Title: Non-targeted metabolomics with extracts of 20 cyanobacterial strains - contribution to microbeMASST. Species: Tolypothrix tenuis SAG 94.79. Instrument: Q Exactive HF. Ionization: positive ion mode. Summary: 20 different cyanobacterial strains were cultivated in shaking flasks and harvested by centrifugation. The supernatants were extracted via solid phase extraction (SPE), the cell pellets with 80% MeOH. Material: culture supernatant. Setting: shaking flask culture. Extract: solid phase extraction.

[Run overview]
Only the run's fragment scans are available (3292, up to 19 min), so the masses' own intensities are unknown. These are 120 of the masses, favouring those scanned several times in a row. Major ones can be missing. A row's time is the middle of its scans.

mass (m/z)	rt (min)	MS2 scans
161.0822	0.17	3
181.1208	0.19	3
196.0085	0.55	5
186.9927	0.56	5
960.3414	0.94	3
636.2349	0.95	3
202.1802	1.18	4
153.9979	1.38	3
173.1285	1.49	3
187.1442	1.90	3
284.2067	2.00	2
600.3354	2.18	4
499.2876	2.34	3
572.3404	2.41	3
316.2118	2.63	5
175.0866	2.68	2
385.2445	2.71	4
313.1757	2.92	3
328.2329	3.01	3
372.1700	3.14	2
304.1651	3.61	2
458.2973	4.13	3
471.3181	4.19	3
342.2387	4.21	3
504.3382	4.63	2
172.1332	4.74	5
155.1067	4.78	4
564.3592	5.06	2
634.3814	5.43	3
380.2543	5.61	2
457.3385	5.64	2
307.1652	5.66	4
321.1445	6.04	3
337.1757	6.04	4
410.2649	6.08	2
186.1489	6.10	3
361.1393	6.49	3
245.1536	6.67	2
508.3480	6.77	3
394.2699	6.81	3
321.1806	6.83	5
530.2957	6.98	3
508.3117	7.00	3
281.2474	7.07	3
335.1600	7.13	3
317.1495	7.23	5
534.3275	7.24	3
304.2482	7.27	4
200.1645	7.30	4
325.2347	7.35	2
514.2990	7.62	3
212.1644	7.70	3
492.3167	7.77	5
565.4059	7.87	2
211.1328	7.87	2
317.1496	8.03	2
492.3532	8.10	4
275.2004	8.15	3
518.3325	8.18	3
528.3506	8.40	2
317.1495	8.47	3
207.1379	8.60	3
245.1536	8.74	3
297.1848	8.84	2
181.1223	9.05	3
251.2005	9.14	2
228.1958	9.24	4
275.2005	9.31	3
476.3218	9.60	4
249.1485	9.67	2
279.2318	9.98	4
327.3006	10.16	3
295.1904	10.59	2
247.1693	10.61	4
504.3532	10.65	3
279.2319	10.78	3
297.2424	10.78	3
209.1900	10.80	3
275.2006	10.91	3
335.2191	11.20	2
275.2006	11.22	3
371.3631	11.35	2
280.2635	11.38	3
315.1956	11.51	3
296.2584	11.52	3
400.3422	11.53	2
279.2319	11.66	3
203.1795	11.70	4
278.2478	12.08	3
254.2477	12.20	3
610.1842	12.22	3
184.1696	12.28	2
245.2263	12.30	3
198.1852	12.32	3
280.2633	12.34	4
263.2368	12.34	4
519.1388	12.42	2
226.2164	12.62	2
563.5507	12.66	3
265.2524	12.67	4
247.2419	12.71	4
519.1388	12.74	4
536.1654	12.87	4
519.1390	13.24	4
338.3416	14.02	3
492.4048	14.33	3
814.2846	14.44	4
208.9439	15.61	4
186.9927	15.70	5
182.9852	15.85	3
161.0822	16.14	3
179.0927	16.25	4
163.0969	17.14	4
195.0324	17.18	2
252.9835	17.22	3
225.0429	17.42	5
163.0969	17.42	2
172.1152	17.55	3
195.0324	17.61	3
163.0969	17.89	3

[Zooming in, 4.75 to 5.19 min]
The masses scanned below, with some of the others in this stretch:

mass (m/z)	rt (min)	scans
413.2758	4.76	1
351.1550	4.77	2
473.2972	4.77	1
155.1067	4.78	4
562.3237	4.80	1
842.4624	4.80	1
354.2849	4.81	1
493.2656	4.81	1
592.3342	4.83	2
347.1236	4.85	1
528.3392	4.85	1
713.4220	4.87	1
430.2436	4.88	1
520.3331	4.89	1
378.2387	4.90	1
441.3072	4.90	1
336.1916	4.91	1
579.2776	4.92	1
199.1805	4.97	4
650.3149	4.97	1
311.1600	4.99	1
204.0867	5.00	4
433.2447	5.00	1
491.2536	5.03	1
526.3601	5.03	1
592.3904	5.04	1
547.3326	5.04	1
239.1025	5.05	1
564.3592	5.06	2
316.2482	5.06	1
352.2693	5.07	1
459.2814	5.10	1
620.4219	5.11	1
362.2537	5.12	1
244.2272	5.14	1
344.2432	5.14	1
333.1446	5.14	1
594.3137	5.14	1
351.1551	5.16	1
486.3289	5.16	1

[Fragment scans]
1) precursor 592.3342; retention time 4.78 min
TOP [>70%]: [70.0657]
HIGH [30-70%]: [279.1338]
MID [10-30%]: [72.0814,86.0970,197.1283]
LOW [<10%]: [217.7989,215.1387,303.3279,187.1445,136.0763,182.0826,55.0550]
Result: Fragments with one fitting formula: 86.0970 C5H12N+, 72.0814 C4H10N+, 70.0657 C4H8N+. No formula scored well. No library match.

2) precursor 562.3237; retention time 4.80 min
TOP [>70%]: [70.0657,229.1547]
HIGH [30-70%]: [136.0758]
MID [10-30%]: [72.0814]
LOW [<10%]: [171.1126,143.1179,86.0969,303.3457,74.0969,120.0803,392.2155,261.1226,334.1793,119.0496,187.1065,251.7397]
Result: The ion is C28H44N5O7+. Estimated probability 0.99. Class: Polypeptides.
Peaks:
  229.1547: C11H21N2O3+
  171.1126: C8H15N2O2+
  143.1179: C7H15N2O+
  136.0758: C8H10NO+
  86.0969: C5H12N+
  72.0814: C4H10N+
  70.0657: C4H8N+

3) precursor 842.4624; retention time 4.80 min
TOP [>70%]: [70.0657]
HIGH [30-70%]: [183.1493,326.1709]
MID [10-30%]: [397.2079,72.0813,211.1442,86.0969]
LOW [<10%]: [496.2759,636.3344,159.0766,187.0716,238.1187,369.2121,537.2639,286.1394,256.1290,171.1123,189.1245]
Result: Fragments with one fitting formula: 159.0766 C6H11N2O3+, 86.0969 C5H12N+, 72.0813 C4H10N+, 70.0657 C4H8N+. No formula scored well. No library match.

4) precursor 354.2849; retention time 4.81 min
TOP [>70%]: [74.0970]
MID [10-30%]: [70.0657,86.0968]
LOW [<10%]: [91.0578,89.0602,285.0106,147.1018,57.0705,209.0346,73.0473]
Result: Tentative composition C17H40NO6+. Estimated probability 0.53.
Peaks:
  147.1018: C7H15O3+
  89.0602: C4H9O2+
  57.0705: C4H9+

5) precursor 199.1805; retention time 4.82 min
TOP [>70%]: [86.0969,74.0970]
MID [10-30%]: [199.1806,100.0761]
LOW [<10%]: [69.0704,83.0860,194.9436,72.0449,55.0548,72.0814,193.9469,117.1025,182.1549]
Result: C11H23N2O+; most likely C11H22N2O as [M+H]+. No structure assigned. Estimated probability 0.87. Class: Organic carbonic acids and derivatives.
Peaks:
  199.1806: C11H23N2O+ (precursor)
  100.0761: C5H10NO+
  86.0969: C5H12N+
  83.0860: C6H11+
  74.0970: C4H12N+
  72.0449: C3H6NO+
  69.0704: C5H9+
Possible structures for C11H22N2O [M+H]+ (probability):
  3-cyclohexyl-1,1-diethylurea, CCN(CC)C(=O)NC1CCCCC1 20%
  other 80%

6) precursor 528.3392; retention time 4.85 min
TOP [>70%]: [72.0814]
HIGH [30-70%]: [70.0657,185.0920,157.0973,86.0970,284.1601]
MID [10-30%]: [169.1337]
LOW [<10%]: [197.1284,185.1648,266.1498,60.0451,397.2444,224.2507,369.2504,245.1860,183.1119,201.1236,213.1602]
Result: C25H46N5O7+; most likely C25H45N5O7 as [M+H]+. No structure assigned. Estimated probability 0.76.
Peaks:
  397.2444: C19H33N4O5+
  369.2504: C18H33N4O4+
  266.1498: C13H20N3O3+
  245.1860: C12H25N2O3+
  201.1236: C9H17N2O3+
  197.1284: C10H17N2O2+
  185.1648: C10H21N2O+
  185.0920: C8H13N2O3+
  169.1337: C9H17N2O+
  157.0973: C7H13N2O2+
  86.0970: C5H12N+
  72.0814: C4H10N+
  70.0657: C4H8N+
  60.0451: C2H6NO+

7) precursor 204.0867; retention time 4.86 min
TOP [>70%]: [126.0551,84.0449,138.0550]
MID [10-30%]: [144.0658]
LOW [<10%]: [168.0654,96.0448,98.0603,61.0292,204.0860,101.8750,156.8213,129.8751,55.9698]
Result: Neutral formula C8H15NO6 ([M+H-H2O]+); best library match N-acetylglucosamine, SMILES CC(O)=NC1C(O)OC(CO)C(O)C1O.
Peaks:
  204.0860: C8H14NO5+ (precursor)
  168.0654: C8H10NO3+
  144.0658: C6H10NO3+
  138.0550: C7H8NO2+
  126.0551: C6H8NO2+
  98.0603: C5H8NO+
  96.0448: C5H6NO+
  84.0449: C4H6NO+
  61.0292: C2H5O2+

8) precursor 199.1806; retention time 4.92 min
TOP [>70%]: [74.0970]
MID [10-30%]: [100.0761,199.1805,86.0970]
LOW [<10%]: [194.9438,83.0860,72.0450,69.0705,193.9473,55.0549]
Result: C11H23N2O+; most likely C11H22N2O as [M+H]+. No structure assigned. Estimated probability 0.94.
Peaks:
  199.1805: C11H23N2O+ (precursor)
  100.0761: C5H10NO+
  86.0970: C5H12N+
  83.0860: C6H11+
  74.0970: C4H12N+
  72.0450: C3H6NO+
  69.0705: C5H9+
Possible structures for C11H22N2O [M+H]+ (probability):
  3-cyclohexyl-1,1-diethylurea, CCN(CC)C(=O)NC1CCCCC1 20%
  other 80%

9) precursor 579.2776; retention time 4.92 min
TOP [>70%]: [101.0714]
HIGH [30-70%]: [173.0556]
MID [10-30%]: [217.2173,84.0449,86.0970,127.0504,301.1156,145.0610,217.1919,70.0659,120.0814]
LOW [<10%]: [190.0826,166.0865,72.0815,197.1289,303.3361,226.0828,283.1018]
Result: Fragments with one fitting formula: 173.0556 C6H9N2O4+, 166.0865 C9H12NO2+, 145.0610 C5H9N2O3+, 127.0504 C5H7N2O2+, 120.0814 C8H10N+, 101.0714 C4H9N2O+, 86.0970 C5H12N+, 84.0449 C4H6NO+. Candidate ion formulas, none certain: C26H39N6O9+ 0.14. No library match.

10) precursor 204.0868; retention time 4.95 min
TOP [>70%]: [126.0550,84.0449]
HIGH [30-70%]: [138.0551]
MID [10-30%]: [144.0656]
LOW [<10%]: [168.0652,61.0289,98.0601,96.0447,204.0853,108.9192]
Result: Level 2: N-acetylglucosamine | C8H15NO6 | [M+H-H2O]+ | CC(O)=NC1C(O)OC(CO)C(O)C1O.
Peaks:
  204.0853: C8H14NO5+ (precursor)
  168.0652: C8H10NO3+
  144.0656: C6H10NO3+
  138.0551: C7H8NO2+
  126.0550: C6H8NO2+
  98.0601: C5H8NO+
  96.0447: C5H6NO+
  84.0449: C4H6NO+
  61.0289: C2H5O2+

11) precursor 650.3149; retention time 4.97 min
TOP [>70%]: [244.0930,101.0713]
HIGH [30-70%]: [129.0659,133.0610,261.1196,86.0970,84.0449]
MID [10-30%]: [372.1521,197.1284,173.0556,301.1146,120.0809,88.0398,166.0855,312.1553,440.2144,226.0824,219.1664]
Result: C29H44N7O10+; most likely C29H43N7O10 as [M+H]+. No structure assigned. Estimated probability 0.74.
Peaks:
  440.2144: C19H30N5O7+
  372.1521: C14H22N5O7+
  312.1553: C14H22N3O5+
  301.1146: C11H17N4O6+
  261.1196: C9H17N4O5+
  244.0930: C9H14N3O5+
  226.0824: C9H12N3O4+
  197.1284: C10H17N2O2+
  173.0556: C6H9N2O4+
  166.0855: C7H10N4O+•
  133.0610: C4H9N2O3+
  129.0659: C5H9N2O2+
  120.0809: C8H10N+
  101.0713: C4H9N2O+
  88.0398: C3H6NO2+
  86.0970: C5H12N+
  84.0449: C4H6NO+
Possible structures for C29H43N7O10 [M+H]+ (probability):
  CC(C)CC(NC(=O)C(CCC(N)=O)NC(=O)C(CC(=O)O)NC(=O)C(N)CCC(N)=O)C(=O)NC(Cc1ccccc1)C(=O)O (in silico) 6%
  CC(NC(=O)C(C)NC(=O)C(CCC(N)=O)NC(=O)C(N)CC(=O)O)C(=O)NC(Cc1ccccc1)C(=O)NC(C(=O)O)C(C)C 4%
  other 90%

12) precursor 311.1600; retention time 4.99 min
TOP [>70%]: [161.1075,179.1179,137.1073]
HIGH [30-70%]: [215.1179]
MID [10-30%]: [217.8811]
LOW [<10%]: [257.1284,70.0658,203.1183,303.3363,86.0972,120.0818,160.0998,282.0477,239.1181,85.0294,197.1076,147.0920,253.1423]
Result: Neutral losses: C5H8O4 to 179.1179. Candidate ion formulas, none certain: C15H23N2O5+ 0.87. If right, neutral C15H22N2O5, [M+H]+. If C15H23N2O5+: fragments: 257.1284 C15H17N2O2+, 239.1181 C15H15N2O+, 215.1179 C13H15N2O+, 203.1183 C12H15N2O+, 197.1076 C13H13N2+, 179.1179 C10H15N2O+, 161.1075 C10H13N2+, 147.0920 C9H11N2+, 137.1073 C8H13N2+, 120.0818 C8H10N+, 86.0972 C5H12N+, 85.0294 C4H5O2+, 70.0658 C4H8N+. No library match.

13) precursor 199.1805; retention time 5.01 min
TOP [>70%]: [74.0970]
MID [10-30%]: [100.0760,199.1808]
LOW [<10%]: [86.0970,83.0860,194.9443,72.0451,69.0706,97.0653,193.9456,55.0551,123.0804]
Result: C11H23N2O+; most likely C11H22N2O as [M+H]+. No structure assigned. Estimated probability 0.95. Class: Organic carbonic acids and derivatives.
Peaks:
  199.1808: C11H23N2O+ (precursor)
  100.0760: C5H10NO+
  86.0970: C5H12N+
  83.0860: C6H11+
  74.0970: C4H12N+
  72.0451: C3H6NO+
Possible structures for C11H22N2O [M+H]+ (probability):
  3-cyclohexyl-1,1-diethylurea, CCN(CC)C(=O)NC1CCCCC1 20%
  other 80%

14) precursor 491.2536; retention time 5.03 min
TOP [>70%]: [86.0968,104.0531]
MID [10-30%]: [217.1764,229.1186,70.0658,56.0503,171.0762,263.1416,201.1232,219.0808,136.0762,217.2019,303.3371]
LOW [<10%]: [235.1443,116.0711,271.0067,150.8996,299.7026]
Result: Tentative composition C21H39N4O7S+. Estimated probability 0.55.
Peaks:
  263.1416: C17H17N3+•
  235.1443: C13H19N2O2+
  229.1186: C10H17N2O4+
  217.2019: C10H25N4O+
  201.1232: C9H17N2O3+
  171.0762: C7H11N2O3+
  136.0762: C8H10NO+
  116.0711: C5H10NO2+
  104.0531: C4H10NS+
  86.0968: C5H12N+
  70.0658: C4H8N+
  56.0503: C3H6N+

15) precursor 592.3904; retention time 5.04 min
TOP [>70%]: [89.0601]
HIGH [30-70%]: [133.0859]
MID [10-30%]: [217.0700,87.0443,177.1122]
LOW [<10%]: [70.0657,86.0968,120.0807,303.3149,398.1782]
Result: C26H58NO13+; most likely C26H54O13 as [M+NH4]+. No structure assigned. Estimated probability 0.81. Class: Organooxygen compounds.
Peaks:
  177.1122: C8H17O4+
  133.0859: C6H13O3+
  89.0601: C4H9O2+
  87.0443: C4H7O2+
Possible structures for C26H54O13 [M+NH4]+ (probability):
  CCOCCOCCOCCOCCOCCOCCOCCOCCOCCOCCOCCOCCO 16%
  OCCOCCOCCOCCOCCOCCCCOCCOCCOCCOCCOCCOCCO 9%
  other 75%

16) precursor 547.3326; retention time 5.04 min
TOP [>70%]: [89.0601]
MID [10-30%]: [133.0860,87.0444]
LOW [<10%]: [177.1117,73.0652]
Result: Likely dodecaethylene glycol, OCCOCCOCCOCCOCCOCCOCCOCCOCCOCCOCCOCCO (C24H50O13, [M+H]+). Estimated probability 0.83. Class: Organooxygen compounds.
Peaks:
  133.0860: C6H13O3+ (*CCOCCOCCO)
  89.0601: C4H9O2+ (*CCOCCO)
  87.0444: C4H7O2+
Possible structures for C24H50O13 [M+H]+ (probability):
  dodecaethylene glycol, OCCOCCOCCOCCOCCOCCOCCOCCOCCOCCOCCOCCO 83%
  other 17%

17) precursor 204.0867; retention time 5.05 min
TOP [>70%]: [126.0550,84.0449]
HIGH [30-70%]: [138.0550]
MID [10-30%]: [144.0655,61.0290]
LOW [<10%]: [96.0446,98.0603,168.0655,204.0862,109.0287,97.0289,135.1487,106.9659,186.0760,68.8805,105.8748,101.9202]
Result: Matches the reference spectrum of N-acetylglucosamine. Formula C8H15NO6, ion [M+H-H2O]+, structure CC(O)=NC1C(O)OC(CO)C(O)C1O. (Organooxygen compounds).
Peaks:
  204.0862: C8H14NO5+ (precursor)
  186.0760: C8H12NO4+
  168.0655: C8H10NO3+
  144.0655: C6H10NO3+
  138.0550: C7H8NO2+
  126.0550: C6H8NO2+
  109.0287: C6H5O2+
  98.0603: C5H8NO+
  97.0289: C5H5O2+
  96.0446: C5H6NO+
  84.0449: C4H6NO+
  61.0290: C2H5O2+

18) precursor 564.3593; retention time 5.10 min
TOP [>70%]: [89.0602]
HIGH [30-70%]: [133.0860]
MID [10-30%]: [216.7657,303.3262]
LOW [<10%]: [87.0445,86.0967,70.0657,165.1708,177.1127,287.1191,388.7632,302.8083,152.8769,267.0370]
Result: Comes out with scan 16, and together they fit one molecule, C24H50O13, as [M+H]+ there and [M+NH4]+ here. Best structure, with high confidence: dodecaethylene glycol, OCCOCCOCCOCCOCCOCCOCCOCCOCCOCCOCCOCCO (C24H50O13, [M+NH4]+). Estimated probability 0.92.
Peaks:
  177.1127: C8H17O4+ (*CCOCCOCCOCCO)
  133.0860: C6H13O3+ (*CCOCCOCCO)
  89.0602: C4H9O2+ (*CCOCCO)
  87.0445: C4H7O2+
Possible structures for C24H50O13 [M+NH4]+ (probability):
  dodecaethylene glycol, OCCOCCOCCOCCOCCOCCOCCOCCOCCOCCOCCOCCO 92%
  other 8%

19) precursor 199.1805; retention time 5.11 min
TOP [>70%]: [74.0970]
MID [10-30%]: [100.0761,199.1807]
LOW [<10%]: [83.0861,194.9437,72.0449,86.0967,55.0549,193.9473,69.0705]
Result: The ion is C11H23N2O+. Estimated probability 1.00.
Peaks:
  199.1807: C11H23N2O+ (precursor)
  100.0761: C5H10NO+
  86.0967: C5H12N+
  83.0861: C6H11+
  74.0970: C4H12N+
  72.0449: C3H6NO+

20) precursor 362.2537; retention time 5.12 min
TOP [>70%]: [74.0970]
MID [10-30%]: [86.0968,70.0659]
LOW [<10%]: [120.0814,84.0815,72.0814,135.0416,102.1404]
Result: Tentative composition C18H36NO6+. Estimated probability 0.81.
Peaks:
  120.0814: C8H10N+
  86.0968: C5H12N+
  84.0815: C5H10N+
  74.0970: C4H12N+
  72.0814: C4H10N+
  70.0659: C4H8N+

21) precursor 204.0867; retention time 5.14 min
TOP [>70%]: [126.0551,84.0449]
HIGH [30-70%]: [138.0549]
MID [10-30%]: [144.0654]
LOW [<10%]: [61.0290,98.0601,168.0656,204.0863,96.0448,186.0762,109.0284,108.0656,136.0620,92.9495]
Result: Neutral formula C8H15NO6 ([M+H-H2O]+); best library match N-acetylglucosamine, SMILES CC(O)=NC1C(O)OC(CO)C(O)C1O. (Organic oxygen compounds > Organooxygen compounds).
Peaks:
  204.0863: C8H14NO5+ (precursor)
  186.0762: C8H12NO4+
  168.0656: C8H10NO3+
  144.0654: C6H10NO3+
  138.0549: C7H8NO2+
  126.0551: C6H8NO2+
  109.0284: C6H5O2+
  98.0601: C5H8NO+
  96.0448: C5H6NO+
  84.0449: C4H6NO+
  61.0290: C2H5O2+

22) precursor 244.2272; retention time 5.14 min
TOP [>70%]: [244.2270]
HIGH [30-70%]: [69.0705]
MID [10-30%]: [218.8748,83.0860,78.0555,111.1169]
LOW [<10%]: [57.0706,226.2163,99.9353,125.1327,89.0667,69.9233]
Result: C14H30NO2+; most likely C14H29NO2 as [M+H]+. No structure assigned. Estimated probability 0.70.
Peaks:
  244.2270: C14H30NO2+ (precursor)
  226.2163: C14H28NO+
  125.1327: C9H17+
  111.1169: C8H15+
  83.0860: C6H11+
  78.0555: C2H8NO2+
  69.0705: C5H9+
  57.0706: C4H9+
Possible structures for C14H26O2 [M+NH4]+ (probability):
  Citronellyl isobutyrate, CC(C)=CCCC(C)CCOC(=O)C(C)C 18%
  3,7-Dimethyloct-6-enyl butyrate, CCCC(=O)OCCC(C)CCC=C(C)C 5%
  other 77%

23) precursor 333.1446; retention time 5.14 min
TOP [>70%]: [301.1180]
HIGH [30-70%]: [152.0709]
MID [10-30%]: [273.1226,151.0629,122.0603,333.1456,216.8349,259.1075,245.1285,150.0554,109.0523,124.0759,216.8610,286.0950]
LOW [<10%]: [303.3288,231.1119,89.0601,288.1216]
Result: Tentative composition C17H21N2O5+. Estimated probability 0.55.
Peaks:
  333.1456: C17H21N2O5+ (precursor)
  301.1180: C16H17N2O4+
  286.0950: C15H14N2O4+•
  259.1075: C14H15N2O3+
  245.1285: C14H17N2O2+
  152.0709: C8H10NO2+
  151.0629: C8H9NO2+•
  150.0554: C8H8NO2+
  124.0759: C7H10NO+
  122.0603: C7H8NO+
  109.0523: C6H7NO+•

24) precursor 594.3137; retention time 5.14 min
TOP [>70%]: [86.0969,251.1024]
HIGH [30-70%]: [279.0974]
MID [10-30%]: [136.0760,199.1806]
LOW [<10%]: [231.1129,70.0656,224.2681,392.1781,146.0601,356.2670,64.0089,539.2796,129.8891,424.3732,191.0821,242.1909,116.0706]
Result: Tentative composition C28H44N5O9+. Estimated probability 0.54.
Peaks:
  392.1781: C14H26N5O8+
  356.2670: C17H34N5O3+
  279.0974: C13H15N2O5+
  251.1024: C12H15N2O4+
  242.1909: C17H24N+
  231.1129: C13H15N2O2+
  199.1806: C11H23N2O+
  191.0821: C10H11N2O2+
  146.0601: C9H8NO+
  136.0760: C8H10NO+
  116.0706: C5H10NO2+
  86.0969: C5H12N+
  70.0656: C4H8N+

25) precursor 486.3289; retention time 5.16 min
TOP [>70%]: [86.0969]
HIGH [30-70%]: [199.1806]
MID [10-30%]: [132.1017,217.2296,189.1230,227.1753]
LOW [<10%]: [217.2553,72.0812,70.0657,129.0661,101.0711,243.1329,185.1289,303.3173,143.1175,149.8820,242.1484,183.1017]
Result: C23H44N5O6+; most likely C23H43N5O6 as [M+H]+. No structure assigned. Estimated probability 0.84.
Peaks:
  227.1753: C12H23N2O2+
  199.1806: C11H23N2O+
  189.1230: C8H17N2O3+
  185.1289: C9H17N2O2+
  183.1017: C10H15O3+
  143.1175: C7H15N2O+
  132.1017: C6H14NO2+
  129.0661: C5H9N2O2+
  101.0711: C4H9N2O+
  86.0969: C5H12N+
  72.0812: C4H10N+
  70.0657: C4H8N+

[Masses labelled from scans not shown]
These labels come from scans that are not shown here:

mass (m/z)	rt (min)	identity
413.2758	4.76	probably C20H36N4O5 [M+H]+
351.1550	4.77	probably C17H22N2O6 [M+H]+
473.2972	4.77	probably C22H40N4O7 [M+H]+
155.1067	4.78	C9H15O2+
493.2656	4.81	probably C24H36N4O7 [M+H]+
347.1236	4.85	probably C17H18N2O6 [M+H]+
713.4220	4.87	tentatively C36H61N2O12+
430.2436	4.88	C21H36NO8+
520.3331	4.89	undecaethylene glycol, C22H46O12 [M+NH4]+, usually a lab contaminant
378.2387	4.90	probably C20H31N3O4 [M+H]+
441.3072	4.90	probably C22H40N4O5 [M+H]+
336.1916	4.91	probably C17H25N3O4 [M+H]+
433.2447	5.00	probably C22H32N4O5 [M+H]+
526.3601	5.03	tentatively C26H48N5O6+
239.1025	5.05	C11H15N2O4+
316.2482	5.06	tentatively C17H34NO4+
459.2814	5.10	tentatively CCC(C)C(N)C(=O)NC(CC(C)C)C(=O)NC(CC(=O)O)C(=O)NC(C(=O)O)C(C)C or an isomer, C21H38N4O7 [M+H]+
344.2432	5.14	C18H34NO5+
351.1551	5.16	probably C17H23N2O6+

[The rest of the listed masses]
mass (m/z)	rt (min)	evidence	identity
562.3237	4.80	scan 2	C28H44N5O7+
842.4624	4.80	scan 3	unknown
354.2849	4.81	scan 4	tentatively C17H40NO6+
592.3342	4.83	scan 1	unknown
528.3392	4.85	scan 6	probably C25H45N5O7 [M+H]+
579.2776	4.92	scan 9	unknown
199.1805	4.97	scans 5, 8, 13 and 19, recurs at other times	probably C11H22N2O [M+H]+ (perhaps background, or a peak's tail)
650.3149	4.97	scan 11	probably C29H43N7O10 [M+H]+
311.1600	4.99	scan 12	unknown
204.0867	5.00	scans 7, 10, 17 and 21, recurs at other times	putatively N-acetylglucosamine, C8H15NO6 [M+H-H2O]+ (perhaps background, or a peak's tail)
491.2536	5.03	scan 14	tentatively C21H39N4O7S+
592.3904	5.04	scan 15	probably C26H54O13 [M+NH4]+, in a PEG-type series, so probably a contaminant
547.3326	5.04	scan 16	likely dodecaethylene glycol, C24H50O13 [M+H]+, usually a lab contaminant
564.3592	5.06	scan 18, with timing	probably [M+NH4]+ of the molecule that gives 547.3326 (likely dodecaethylene glycol), usually a lab contaminant
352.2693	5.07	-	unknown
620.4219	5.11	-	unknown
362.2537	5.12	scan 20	tentatively C18H36NO6+
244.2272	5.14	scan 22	probably C14H29NO2 [M+H]+
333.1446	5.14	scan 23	tentatively C17H21N2O5+
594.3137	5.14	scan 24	tentatively C28H44N5O9+
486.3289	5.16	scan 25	probably C23H43N5O6 [M+H]+

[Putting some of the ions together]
- At 5.04 min, 2 masses probably come from one molecule, likely dodecaethylene glycol (C24H50O13), usually a lab contaminant: 547.3326 [M+H]+ and 564.3592 [M+NH4]+.